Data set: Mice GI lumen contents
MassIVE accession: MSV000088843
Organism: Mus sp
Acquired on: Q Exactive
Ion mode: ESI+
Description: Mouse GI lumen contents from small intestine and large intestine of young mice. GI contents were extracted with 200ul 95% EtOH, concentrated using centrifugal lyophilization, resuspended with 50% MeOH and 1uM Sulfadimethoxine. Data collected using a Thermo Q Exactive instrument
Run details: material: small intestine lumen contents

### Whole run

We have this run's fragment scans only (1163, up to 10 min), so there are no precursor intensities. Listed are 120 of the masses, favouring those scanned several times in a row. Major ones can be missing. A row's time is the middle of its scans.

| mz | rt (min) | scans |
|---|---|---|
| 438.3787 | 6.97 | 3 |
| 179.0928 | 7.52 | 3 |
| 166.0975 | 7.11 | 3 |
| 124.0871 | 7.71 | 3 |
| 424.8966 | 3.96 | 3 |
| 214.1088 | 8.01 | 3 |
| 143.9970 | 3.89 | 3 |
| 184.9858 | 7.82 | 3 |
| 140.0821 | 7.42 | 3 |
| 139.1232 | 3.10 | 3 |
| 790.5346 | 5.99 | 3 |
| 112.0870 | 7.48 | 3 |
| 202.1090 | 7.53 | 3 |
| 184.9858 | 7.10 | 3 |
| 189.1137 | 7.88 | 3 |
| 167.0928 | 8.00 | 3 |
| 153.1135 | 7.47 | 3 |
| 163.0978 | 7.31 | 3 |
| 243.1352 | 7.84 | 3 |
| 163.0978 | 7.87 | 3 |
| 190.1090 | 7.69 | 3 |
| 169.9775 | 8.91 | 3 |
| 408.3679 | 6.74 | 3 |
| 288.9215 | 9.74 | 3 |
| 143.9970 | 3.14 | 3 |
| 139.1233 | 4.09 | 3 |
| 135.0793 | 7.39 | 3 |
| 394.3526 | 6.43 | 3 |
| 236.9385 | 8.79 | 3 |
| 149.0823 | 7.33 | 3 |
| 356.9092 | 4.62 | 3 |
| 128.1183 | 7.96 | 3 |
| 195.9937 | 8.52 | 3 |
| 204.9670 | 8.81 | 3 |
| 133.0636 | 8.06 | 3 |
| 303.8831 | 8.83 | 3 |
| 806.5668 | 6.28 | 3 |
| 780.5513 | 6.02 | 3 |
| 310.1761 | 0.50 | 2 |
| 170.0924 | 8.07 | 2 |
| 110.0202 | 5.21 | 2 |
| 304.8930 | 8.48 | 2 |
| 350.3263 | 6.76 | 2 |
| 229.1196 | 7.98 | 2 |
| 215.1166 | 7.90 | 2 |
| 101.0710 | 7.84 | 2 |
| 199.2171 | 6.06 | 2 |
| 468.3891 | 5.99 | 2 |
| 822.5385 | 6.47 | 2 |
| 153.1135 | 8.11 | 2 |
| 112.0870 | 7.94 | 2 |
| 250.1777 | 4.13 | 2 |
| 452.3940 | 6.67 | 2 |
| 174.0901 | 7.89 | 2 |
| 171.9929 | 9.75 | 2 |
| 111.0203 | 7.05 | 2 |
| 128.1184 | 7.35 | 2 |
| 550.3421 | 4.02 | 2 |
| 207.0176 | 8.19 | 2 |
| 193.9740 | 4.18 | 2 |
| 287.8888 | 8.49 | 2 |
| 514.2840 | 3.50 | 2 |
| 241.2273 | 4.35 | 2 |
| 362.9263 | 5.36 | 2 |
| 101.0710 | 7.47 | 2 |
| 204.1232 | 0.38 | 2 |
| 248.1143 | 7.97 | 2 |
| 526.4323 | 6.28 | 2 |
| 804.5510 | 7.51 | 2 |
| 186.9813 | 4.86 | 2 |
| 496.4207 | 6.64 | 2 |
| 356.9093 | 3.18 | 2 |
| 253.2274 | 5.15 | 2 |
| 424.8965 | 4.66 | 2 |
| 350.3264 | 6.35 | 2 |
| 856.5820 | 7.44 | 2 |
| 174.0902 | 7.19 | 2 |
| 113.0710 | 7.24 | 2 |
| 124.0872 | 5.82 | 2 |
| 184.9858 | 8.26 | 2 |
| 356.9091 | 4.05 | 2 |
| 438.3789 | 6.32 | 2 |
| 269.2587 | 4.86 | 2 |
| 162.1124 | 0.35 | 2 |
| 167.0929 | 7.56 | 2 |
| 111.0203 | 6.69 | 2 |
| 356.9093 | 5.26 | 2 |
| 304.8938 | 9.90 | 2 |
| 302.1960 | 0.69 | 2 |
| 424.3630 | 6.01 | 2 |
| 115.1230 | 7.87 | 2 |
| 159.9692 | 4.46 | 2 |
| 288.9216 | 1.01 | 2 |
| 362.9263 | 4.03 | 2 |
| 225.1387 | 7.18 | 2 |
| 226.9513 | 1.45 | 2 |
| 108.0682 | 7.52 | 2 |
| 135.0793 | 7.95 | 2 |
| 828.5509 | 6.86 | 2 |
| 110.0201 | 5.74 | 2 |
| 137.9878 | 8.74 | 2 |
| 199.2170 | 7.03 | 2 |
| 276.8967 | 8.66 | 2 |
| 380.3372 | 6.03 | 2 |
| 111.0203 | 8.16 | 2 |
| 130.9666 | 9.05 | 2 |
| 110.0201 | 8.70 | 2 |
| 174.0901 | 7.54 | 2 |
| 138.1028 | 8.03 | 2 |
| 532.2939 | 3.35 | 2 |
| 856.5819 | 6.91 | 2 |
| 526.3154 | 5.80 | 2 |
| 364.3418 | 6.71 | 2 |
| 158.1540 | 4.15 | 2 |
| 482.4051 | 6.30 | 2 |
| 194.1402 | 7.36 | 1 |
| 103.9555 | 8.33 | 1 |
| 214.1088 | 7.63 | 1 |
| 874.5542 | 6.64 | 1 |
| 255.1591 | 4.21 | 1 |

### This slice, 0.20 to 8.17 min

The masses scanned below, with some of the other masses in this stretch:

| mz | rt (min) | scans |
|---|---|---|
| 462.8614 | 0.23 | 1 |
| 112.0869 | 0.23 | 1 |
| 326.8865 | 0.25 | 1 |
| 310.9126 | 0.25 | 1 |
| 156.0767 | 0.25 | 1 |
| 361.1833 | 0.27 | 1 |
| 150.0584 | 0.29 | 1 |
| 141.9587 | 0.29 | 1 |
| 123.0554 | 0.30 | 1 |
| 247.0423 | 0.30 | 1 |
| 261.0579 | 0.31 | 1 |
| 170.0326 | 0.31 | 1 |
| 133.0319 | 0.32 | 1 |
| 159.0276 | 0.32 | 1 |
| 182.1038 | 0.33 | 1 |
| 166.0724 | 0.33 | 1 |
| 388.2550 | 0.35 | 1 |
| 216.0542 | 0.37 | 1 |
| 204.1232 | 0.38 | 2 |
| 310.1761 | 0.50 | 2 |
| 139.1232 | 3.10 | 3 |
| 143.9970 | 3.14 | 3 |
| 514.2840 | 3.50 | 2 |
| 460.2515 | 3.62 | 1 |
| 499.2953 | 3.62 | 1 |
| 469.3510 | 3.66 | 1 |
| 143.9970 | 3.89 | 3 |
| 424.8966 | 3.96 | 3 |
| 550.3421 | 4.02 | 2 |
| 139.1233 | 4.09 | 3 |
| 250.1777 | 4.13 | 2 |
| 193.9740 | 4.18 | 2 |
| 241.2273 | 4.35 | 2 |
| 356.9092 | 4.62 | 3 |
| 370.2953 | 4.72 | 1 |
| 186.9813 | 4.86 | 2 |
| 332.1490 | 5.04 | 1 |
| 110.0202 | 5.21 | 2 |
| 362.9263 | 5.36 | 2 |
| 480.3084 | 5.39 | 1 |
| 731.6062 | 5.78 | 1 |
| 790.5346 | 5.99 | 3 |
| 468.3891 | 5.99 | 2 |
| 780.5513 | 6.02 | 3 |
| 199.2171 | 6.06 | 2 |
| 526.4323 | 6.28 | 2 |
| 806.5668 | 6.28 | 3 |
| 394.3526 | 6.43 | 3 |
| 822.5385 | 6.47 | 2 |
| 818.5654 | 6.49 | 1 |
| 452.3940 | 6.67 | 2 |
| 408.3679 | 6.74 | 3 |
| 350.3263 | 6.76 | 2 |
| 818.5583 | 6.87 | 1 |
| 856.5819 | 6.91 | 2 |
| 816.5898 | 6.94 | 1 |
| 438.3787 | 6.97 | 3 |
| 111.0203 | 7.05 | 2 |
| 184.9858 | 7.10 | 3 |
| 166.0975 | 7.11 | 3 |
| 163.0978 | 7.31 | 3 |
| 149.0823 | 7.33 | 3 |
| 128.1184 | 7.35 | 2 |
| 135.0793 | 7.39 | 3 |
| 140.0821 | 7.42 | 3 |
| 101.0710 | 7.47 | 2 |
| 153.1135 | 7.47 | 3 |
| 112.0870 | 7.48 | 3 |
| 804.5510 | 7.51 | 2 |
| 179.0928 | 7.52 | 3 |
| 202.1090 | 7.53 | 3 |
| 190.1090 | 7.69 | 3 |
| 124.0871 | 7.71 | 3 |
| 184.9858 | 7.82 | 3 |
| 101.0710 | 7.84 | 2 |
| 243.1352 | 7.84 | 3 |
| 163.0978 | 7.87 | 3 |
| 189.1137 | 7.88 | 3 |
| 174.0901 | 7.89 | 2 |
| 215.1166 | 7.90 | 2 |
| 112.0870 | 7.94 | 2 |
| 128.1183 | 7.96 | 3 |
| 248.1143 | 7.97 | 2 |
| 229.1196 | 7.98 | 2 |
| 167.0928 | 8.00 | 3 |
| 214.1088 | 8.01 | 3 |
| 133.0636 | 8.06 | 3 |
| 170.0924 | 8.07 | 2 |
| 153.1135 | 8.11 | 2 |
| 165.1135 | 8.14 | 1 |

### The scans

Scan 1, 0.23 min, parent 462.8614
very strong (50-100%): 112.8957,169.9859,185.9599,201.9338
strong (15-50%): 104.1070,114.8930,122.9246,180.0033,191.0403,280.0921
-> Small ions: 104.1070 C5H14NO+. Often a marker: 104.1070 (choline); isomers are possible. No formula scored well. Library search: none.

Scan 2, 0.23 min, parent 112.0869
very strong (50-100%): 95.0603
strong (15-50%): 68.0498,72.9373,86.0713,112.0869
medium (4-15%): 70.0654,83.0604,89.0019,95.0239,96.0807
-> Tentatively Histamine, NCCc1c[nH]cn1 (C5H9N3, [M+H]+).
Possible structures for C5H9N3 [M+H]+ (probability): 56% Histamine, NCCc1c[nH]cn1; 44% something else
Peaks: 68.0498 = C4H6N+ loss of CH4N2; 70.0654 = C4H8N+ loss of CH2N2; 83.0604 = C4H7N2+ loss of CH3N; 86.0713 = C3H8N3+ loss of C2H2; 95.0603 = C5H7N2+ loss of NH3; 112.0869 = C5H10N3+ precursor

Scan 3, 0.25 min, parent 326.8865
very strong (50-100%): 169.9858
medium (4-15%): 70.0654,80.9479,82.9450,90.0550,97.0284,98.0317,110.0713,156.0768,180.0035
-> Small ions: 110.0713 C5H8N3+, 97.0284 C5H5O2+, 70.0654 C4H8N+. No formula scored well. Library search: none.

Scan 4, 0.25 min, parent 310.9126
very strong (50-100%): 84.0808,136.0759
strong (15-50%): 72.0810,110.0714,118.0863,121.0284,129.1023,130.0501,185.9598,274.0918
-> Likely inorganic or metal-containing ion. This scan alone may not settle the call.

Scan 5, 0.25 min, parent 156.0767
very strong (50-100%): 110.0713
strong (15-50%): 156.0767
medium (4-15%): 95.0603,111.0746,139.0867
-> [M+H]+ of C6H9N3O2, probably histidine, NC(Cc1c[nH]cn1)C(=O)O.
Possible structures for C6H9N3O2 [M+H]+ (probability): 89% histidine, NC(Cc1c[nH]cn1)C(=O)O; 11% something else
Peaks: 95.0603 = C5H7N2+ loss of CH3NO2; 110.0713 = C5H8N3+ histidine immonium; 156.0767 = C6H10N3O2+ precursor

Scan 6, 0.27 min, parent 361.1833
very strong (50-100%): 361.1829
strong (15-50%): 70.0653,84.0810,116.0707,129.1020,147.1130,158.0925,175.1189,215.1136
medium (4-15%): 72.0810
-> Ion formula probably C13H25N6O6+. The call may need more than this one scan.
Peaks: 70.0653 = C4H8N+; 72.0810 = C4H10N+; 84.0810 = C5H10N+; 116.0707 = C5H10NO2+; 129.1020 = C6H13N2O+; 147.1130 = C6H15N2O2+; 158.0925 = C6H12N3O2+; 175.1189 = C6H15N4O2+; 215.1136 = C8H15N4O3+; 361.1829 = C13H25N6O6+ precursor

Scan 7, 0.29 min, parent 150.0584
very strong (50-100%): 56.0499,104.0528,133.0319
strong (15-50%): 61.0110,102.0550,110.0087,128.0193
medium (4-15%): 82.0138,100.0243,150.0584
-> [M+H]+ of Methionine (C5H11NO2S); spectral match. C(=O)(O)C(N)CCSC.
Peaks: 56.0499 = C3H6N+ loss of C2H6O2S; 61.0110 = C2H5S+ loss of C3H7NO2; 102.0550 = C4H8NO2+ loss of CH4S; 104.0528 = C4H10NS+ loss of CH2O2; 133.0319 = C5H9O2S+ loss of NH3; 150.0584 = C5H12NO2S+ precursor

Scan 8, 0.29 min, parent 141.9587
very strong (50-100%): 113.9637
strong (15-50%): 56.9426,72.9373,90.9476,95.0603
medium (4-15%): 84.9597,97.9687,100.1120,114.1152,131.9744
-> Likely inorganic or metal-containing ion.

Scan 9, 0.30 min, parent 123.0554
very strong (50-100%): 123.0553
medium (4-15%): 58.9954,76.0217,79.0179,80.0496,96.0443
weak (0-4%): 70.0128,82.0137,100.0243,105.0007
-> Ion formula C6H7N2O+; adduct and structure open.

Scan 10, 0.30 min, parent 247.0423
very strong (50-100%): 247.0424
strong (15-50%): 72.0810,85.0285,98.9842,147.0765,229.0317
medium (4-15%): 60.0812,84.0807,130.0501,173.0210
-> Losses from the precursor: H2O to 229.0317. Small ions: 85.0285 C4H5O2+. Often a marker: 85.0285 (the acylcarnitine marker); isomers are possible. Tentative formulas, best first: C5H15N2O5S2+ 0.13. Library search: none.

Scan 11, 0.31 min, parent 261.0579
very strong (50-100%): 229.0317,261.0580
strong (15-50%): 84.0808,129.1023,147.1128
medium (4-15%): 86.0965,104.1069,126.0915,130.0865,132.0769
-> Losses from the precursor: CH4O to 229.0317. No formula scored well. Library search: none.

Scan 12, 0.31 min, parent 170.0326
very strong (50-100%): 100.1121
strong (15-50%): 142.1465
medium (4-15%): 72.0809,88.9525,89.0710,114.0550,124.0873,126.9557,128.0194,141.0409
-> Ion formula probably C4H9KN3O2+. This ion alone may not settle the call. Some main peaks are unassigned, so the spectrum may be mixed.

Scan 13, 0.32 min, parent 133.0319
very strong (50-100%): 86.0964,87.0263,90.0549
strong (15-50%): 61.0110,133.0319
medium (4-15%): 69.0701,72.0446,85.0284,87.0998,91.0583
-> Comes out with scan 7, and together they fit one molecule, C5H11NO2S, as [M+H]+ there and [M+H-NH3]+ here. Going by this scan only: Losses from the precursor: CH2O2 to 87.0263. Small ions: 85.0284 C4H5O2+, 72.0446 C3H6NO+, 69.0701 C5H9+. No formula scored well. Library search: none.

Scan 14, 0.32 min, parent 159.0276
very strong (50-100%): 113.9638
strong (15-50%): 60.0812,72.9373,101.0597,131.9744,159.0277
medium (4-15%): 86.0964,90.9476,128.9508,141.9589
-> Likely inorganic or metal-containing ion.

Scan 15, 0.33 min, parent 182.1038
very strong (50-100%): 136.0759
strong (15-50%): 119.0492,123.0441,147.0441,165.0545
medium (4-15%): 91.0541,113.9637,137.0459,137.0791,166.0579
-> Small ions: 137.0459 C5H5N4O+, 136.0759 C8H10NO+, 123.0441 C7H7O2+. Often a marker: 136.0759 (tyrosine immonium); isomers are possible. No formula scored well. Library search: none.

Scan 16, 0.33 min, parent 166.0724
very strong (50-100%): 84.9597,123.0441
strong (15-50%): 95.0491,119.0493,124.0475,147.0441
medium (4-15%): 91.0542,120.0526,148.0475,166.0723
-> Ion formula probably C6H8N5O+.

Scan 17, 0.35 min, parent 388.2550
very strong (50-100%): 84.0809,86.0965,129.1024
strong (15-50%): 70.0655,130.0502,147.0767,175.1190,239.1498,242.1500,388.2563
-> Likely formula C17H33N5O5 ([M+H]+, ion C17H34N5O5+).
Possible structures for C17H33N5O5 [M+H]+ (probability): 6% Lys-Gln-Leu, CC(C)CC(NC(=O)C(CCC(N)=O)NC(=O)C(N)CCCCN)C(=O)O; 5% Lys-Gln-Ile, CCC(C)C(NC(=O)C(CCC(N)=O)NC(=O)C(N)CCCCN)C(=O)O; 89% something else
Peaks: 70.0655 = C4H8N+; 84.0809 = C5H10N+; 86.0965 = C5H12N+; 129.1024 = C6H13N2O+; 130.0502 = C5H8NO3+; 147.0767 = C5H11N2O3+; 175.1190 = C6H15N4O2+; 239.1498 = C11H19N4O2+; 242.1500 = C11H20N3O3+; 388.2563 = C17H34N5O5+ precursor

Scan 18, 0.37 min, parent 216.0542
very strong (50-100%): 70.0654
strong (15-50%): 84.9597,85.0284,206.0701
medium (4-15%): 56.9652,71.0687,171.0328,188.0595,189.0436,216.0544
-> Small ions: 85.0284 C4H5O2+, 70.0654 C4H8N+. Often a marker: 70.0654 (proline immonium); isomers are possible. No formula scored well. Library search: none.

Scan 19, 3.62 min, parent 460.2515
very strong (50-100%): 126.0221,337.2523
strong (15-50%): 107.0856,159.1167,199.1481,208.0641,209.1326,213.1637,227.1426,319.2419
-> Ion formula C26H38NO4S+; adduct and structure open. This ion alone may not settle the call.
Peaks: 107.0856 = C8H11+; 126.0221 = C2H8NO3S+; 159.1167 = C12H15+; 199.1481 = C15H19+; 208.0641 = C7H14NO4S+; 209.1326 = C16H17+; 213.1637 = C16H21+; 227.1426 = C16H19O+; 319.2419 = C24H31+; 337.2523 = C24H33O+

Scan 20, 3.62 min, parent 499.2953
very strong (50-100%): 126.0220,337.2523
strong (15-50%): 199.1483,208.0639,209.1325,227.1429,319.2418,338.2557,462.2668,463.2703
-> Tentative formulas, best first: C24H43N4O5S+ 0.08. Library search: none.

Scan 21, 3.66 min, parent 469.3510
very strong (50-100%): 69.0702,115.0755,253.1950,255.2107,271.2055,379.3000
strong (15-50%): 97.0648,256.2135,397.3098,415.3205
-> Likely formula C27H48O6 ([M+H]+, ion C27H49O6+).
Peaks: 69.0702 = C5H9+; 97.0648 = C6H9O+; 115.0755 = C6H11O2+; 253.1950 = C19H25+; 255.2107 = C19H27+; 379.3000 = C27H39O+; 397.3098 = C27H41O2+; 415.3205 = C27H43O3+ loss of 3 H2O

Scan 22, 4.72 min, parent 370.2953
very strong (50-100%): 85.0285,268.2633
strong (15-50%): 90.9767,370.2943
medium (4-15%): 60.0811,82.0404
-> Ion formula C21H40NO4+; adduct and structure open. Class: Fatty Acyls.
Peaks: 60.0811 = C3H10N+; 85.0285 = C4H5O2+; 268.2633 = C17H34NO+; 370.2943 = C21H40NO4+ precursor

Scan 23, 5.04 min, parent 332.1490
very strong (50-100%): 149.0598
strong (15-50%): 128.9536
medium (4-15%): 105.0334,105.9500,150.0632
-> C18H18O5, seen as [M+NH4]+; assigned to Diethylene glycol dibenzoate, O=C(OCCOCCOC(=O)c1ccccc1)c1ccccc1.
Possible structures for C18H18O5 [M+NH4]+ (probability): 96% Diethylene glycol dibenzoate, O=C(OCCOCCOC(=O)c1ccccc1)c1ccccc1; 4% something else
Peaks: 105.0334 = C7H5O+ benzoyl; 149.0598 = C9H9O2+

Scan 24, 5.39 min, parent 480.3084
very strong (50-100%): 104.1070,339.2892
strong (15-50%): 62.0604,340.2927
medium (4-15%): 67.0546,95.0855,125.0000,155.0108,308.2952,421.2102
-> Ion formula C23H47NO7P+; adduct and structure open. Class: Glycerophospholipids.
Peaks: 62.0604 = C2H8NO+; 67.0546 = C5H7+; 95.0855 = C7H11+; 104.1070 = C5H14NO+; 125.0000 = C2H6O4P+; 155.0108 = C3H8O5P+; 308.2952 = C20H38NO+; 339.2892 = C21H39O3+

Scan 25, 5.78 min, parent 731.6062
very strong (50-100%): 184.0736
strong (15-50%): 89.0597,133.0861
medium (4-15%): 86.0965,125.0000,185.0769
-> sphingomyelin; SM 36:1;O2; C41H83N2O6P; [M+H]+.
Peaks: 86.0965 = C5H12N+; 125.0000 = C2H6O4P+; 184.0736 = C5H15NO4P+

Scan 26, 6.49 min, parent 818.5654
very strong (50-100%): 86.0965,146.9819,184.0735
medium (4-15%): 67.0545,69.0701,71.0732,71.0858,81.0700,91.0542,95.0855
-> Likely formula C45H82NO8P ([M+Na]+, ion C45H82NNaO8P+).
Peaks: 67.0545 = C5H7+; 69.0701 = C5H9+; 71.0858 = C5H11+; 81.0700 = C6H9+; 86.0965 = C5H12N+; 91.0542 = C7H7+; 95.0855 = C7H11+; 146.9819 = C2H5NaO4P+

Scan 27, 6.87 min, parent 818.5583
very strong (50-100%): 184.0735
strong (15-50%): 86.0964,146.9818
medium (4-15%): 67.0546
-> Small ions: 86.0964 C5H12N+, 67.0546 C5H7+. No formula scored well. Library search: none.

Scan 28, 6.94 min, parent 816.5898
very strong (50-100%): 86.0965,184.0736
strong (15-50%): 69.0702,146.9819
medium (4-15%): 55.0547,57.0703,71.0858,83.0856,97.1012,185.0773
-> Ion formula probably C46H84NNaO7P+. Class: Glycerophospholipids.
Peaks: 55.0547 = C4H7+; 57.0703 = C4H9+; 69.0702 = C5H9+; 71.0858 = C5H11+; 83.0856 = C6H11+; 86.0965 = C5H12N+; 97.1012 = C7H13+; 146.9819 = C2H5NaO4P+

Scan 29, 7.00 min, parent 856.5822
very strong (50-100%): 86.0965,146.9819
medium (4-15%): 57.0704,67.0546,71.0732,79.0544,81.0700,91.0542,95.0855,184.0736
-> [M+Na]+ of PC 40:6, C48H84NO8P.
Peaks: 57.0704 = C4H9+; 67.0546 = C5H7+; 79.0544 = C6H7+; 81.0700 = C6H9+; 86.0965 = C5H12N+; 91.0542 = C7H7+; 95.0855 = C7H11+; 146.9819 = C2H5NaO4P+

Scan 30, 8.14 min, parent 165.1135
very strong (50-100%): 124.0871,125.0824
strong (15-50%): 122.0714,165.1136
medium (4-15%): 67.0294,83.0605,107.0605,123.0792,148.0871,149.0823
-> Ion formula C8H13N4+; adduct and structure open.
Peaks: 67.0294 = C3H3N2+ loss of C5H10N2; 83.0605 = C4H7N2+ loss of C4H6N2; 107.0605 = C6H7N2+ loss of C2H6N2; 122.0714 = C6H8N3+ loss of C2H5N; 124.0871 = C6H10N3+ loss of C2H3N; 125.0824 = C5H9N4+ loss of C3H4; 148.0871 = C8H10N3+ loss of NH3; 149.0823 = C7H9N4+ loss of CH4; 165.1136 = C8H13N4+ precursor

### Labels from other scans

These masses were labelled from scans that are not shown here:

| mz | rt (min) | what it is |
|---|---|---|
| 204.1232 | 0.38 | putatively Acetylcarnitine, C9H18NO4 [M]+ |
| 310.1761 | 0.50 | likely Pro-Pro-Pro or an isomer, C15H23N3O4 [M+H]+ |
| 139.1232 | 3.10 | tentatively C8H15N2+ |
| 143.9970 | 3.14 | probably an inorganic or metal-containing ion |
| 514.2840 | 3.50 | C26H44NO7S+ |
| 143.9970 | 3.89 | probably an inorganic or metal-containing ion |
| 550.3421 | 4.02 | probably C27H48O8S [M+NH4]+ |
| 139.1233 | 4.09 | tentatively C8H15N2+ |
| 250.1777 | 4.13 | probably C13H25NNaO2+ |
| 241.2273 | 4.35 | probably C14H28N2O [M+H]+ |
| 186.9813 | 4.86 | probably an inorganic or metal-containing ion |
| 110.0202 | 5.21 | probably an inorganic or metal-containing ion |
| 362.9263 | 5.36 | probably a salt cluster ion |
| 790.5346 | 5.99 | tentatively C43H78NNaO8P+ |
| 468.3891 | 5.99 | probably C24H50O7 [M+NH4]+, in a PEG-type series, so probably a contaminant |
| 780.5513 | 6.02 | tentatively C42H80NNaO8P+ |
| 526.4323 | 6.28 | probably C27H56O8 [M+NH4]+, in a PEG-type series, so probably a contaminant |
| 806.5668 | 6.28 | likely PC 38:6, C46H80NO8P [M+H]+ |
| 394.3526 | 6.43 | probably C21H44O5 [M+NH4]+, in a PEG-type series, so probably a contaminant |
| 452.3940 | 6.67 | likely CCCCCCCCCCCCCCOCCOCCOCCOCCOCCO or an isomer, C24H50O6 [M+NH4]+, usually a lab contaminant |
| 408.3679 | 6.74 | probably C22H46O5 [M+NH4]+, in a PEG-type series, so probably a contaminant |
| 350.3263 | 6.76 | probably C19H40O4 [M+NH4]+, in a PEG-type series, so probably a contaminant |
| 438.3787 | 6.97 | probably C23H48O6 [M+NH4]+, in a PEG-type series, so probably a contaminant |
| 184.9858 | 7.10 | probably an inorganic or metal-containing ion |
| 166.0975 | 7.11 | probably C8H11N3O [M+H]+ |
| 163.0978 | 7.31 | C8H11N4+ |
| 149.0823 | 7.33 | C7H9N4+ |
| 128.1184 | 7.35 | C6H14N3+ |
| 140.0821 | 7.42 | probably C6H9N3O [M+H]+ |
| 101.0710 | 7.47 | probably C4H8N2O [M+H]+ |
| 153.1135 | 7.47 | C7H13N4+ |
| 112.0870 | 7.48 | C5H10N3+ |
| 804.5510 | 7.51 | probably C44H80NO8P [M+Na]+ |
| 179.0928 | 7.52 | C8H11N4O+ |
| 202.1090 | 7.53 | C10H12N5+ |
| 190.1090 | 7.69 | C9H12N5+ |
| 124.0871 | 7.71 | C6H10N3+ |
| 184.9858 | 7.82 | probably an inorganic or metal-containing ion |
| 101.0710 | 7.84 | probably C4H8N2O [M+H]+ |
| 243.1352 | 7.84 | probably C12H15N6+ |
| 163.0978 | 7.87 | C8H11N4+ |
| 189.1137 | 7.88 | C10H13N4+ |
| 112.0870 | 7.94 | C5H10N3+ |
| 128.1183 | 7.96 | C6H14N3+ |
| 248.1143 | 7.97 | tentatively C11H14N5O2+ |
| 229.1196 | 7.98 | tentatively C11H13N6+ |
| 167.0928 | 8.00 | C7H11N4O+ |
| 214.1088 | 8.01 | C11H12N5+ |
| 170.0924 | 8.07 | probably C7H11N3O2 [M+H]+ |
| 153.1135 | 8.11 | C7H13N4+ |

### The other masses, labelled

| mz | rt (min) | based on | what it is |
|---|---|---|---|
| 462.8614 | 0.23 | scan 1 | not assigned |
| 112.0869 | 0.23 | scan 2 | tentatively Histamine, C5H9N3 [M+H]+ |
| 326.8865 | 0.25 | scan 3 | not assigned |
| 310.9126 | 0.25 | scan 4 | probably an inorganic or metal-containing ion |
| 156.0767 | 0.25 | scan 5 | likely histidine, C6H9N3O2 [M+H]+ |
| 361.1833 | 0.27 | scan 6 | tentatively C13H25N6O6+ |
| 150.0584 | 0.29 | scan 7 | putatively Methionine, C5H11NO2S [M+H]+ |
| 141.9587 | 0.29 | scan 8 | probably an inorganic or metal-containing ion |
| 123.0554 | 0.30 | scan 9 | probably C6H7N2O+ |
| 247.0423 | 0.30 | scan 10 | not assigned |
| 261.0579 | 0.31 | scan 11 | not assigned |
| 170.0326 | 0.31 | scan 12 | tentatively C4H9KN3O2+ (the spectrum may be mixed) |
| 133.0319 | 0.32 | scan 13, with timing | probably [M+H-NH3]+ of the molecule that gives 150.0584 (putatively Methionine) |
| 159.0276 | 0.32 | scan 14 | probably an inorganic or metal-containing ion |
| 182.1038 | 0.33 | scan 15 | not assigned |
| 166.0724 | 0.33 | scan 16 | tentatively C6H8N5O+ |
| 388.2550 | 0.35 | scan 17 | probably C17H33N5O5 [M+H]+ |
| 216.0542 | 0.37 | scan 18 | not assigned |
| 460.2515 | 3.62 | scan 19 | probably C26H38NO4S+ |
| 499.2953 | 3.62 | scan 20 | not assigned |
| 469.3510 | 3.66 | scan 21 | probably C27H48O6 [M+H]+ |
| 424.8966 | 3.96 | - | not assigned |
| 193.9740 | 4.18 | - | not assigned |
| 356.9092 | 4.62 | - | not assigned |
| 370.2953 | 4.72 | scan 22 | C21H40NO4+ |
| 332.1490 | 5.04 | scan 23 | Diethylene glycol dibenzoate, C18H18O5 [M+NH4]+, usually a lab contaminant |
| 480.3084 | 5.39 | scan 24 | C23H47NO7P+ |
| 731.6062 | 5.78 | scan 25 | SM 36:1;O2, C41H83N2O6P [M+H]+ |
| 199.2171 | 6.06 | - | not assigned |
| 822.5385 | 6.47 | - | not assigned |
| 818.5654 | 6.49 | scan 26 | probably C45H82NO8P [M+Na]+ |
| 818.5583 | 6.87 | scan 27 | not assigned |
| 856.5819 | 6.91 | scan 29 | PC 40:6, C48H84NO8P [M+Na]+ |
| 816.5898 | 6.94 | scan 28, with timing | tentatively C46H84NNaO7P+, though it may just be [M+H-H2O]+ of the molecule that gives 856.5819 (PC 40:6) |
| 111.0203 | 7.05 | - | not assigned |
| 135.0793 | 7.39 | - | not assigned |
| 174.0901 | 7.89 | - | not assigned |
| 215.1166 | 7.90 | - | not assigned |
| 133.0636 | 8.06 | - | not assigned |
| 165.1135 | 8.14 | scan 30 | C8H13N4+ |

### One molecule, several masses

- At 0.29 min, 2 masses probably come from one molecule, putatively Methionine (C5H11NO2S): 150.0584 [M+H]+ and 133.0319 [M+H-NH3]+.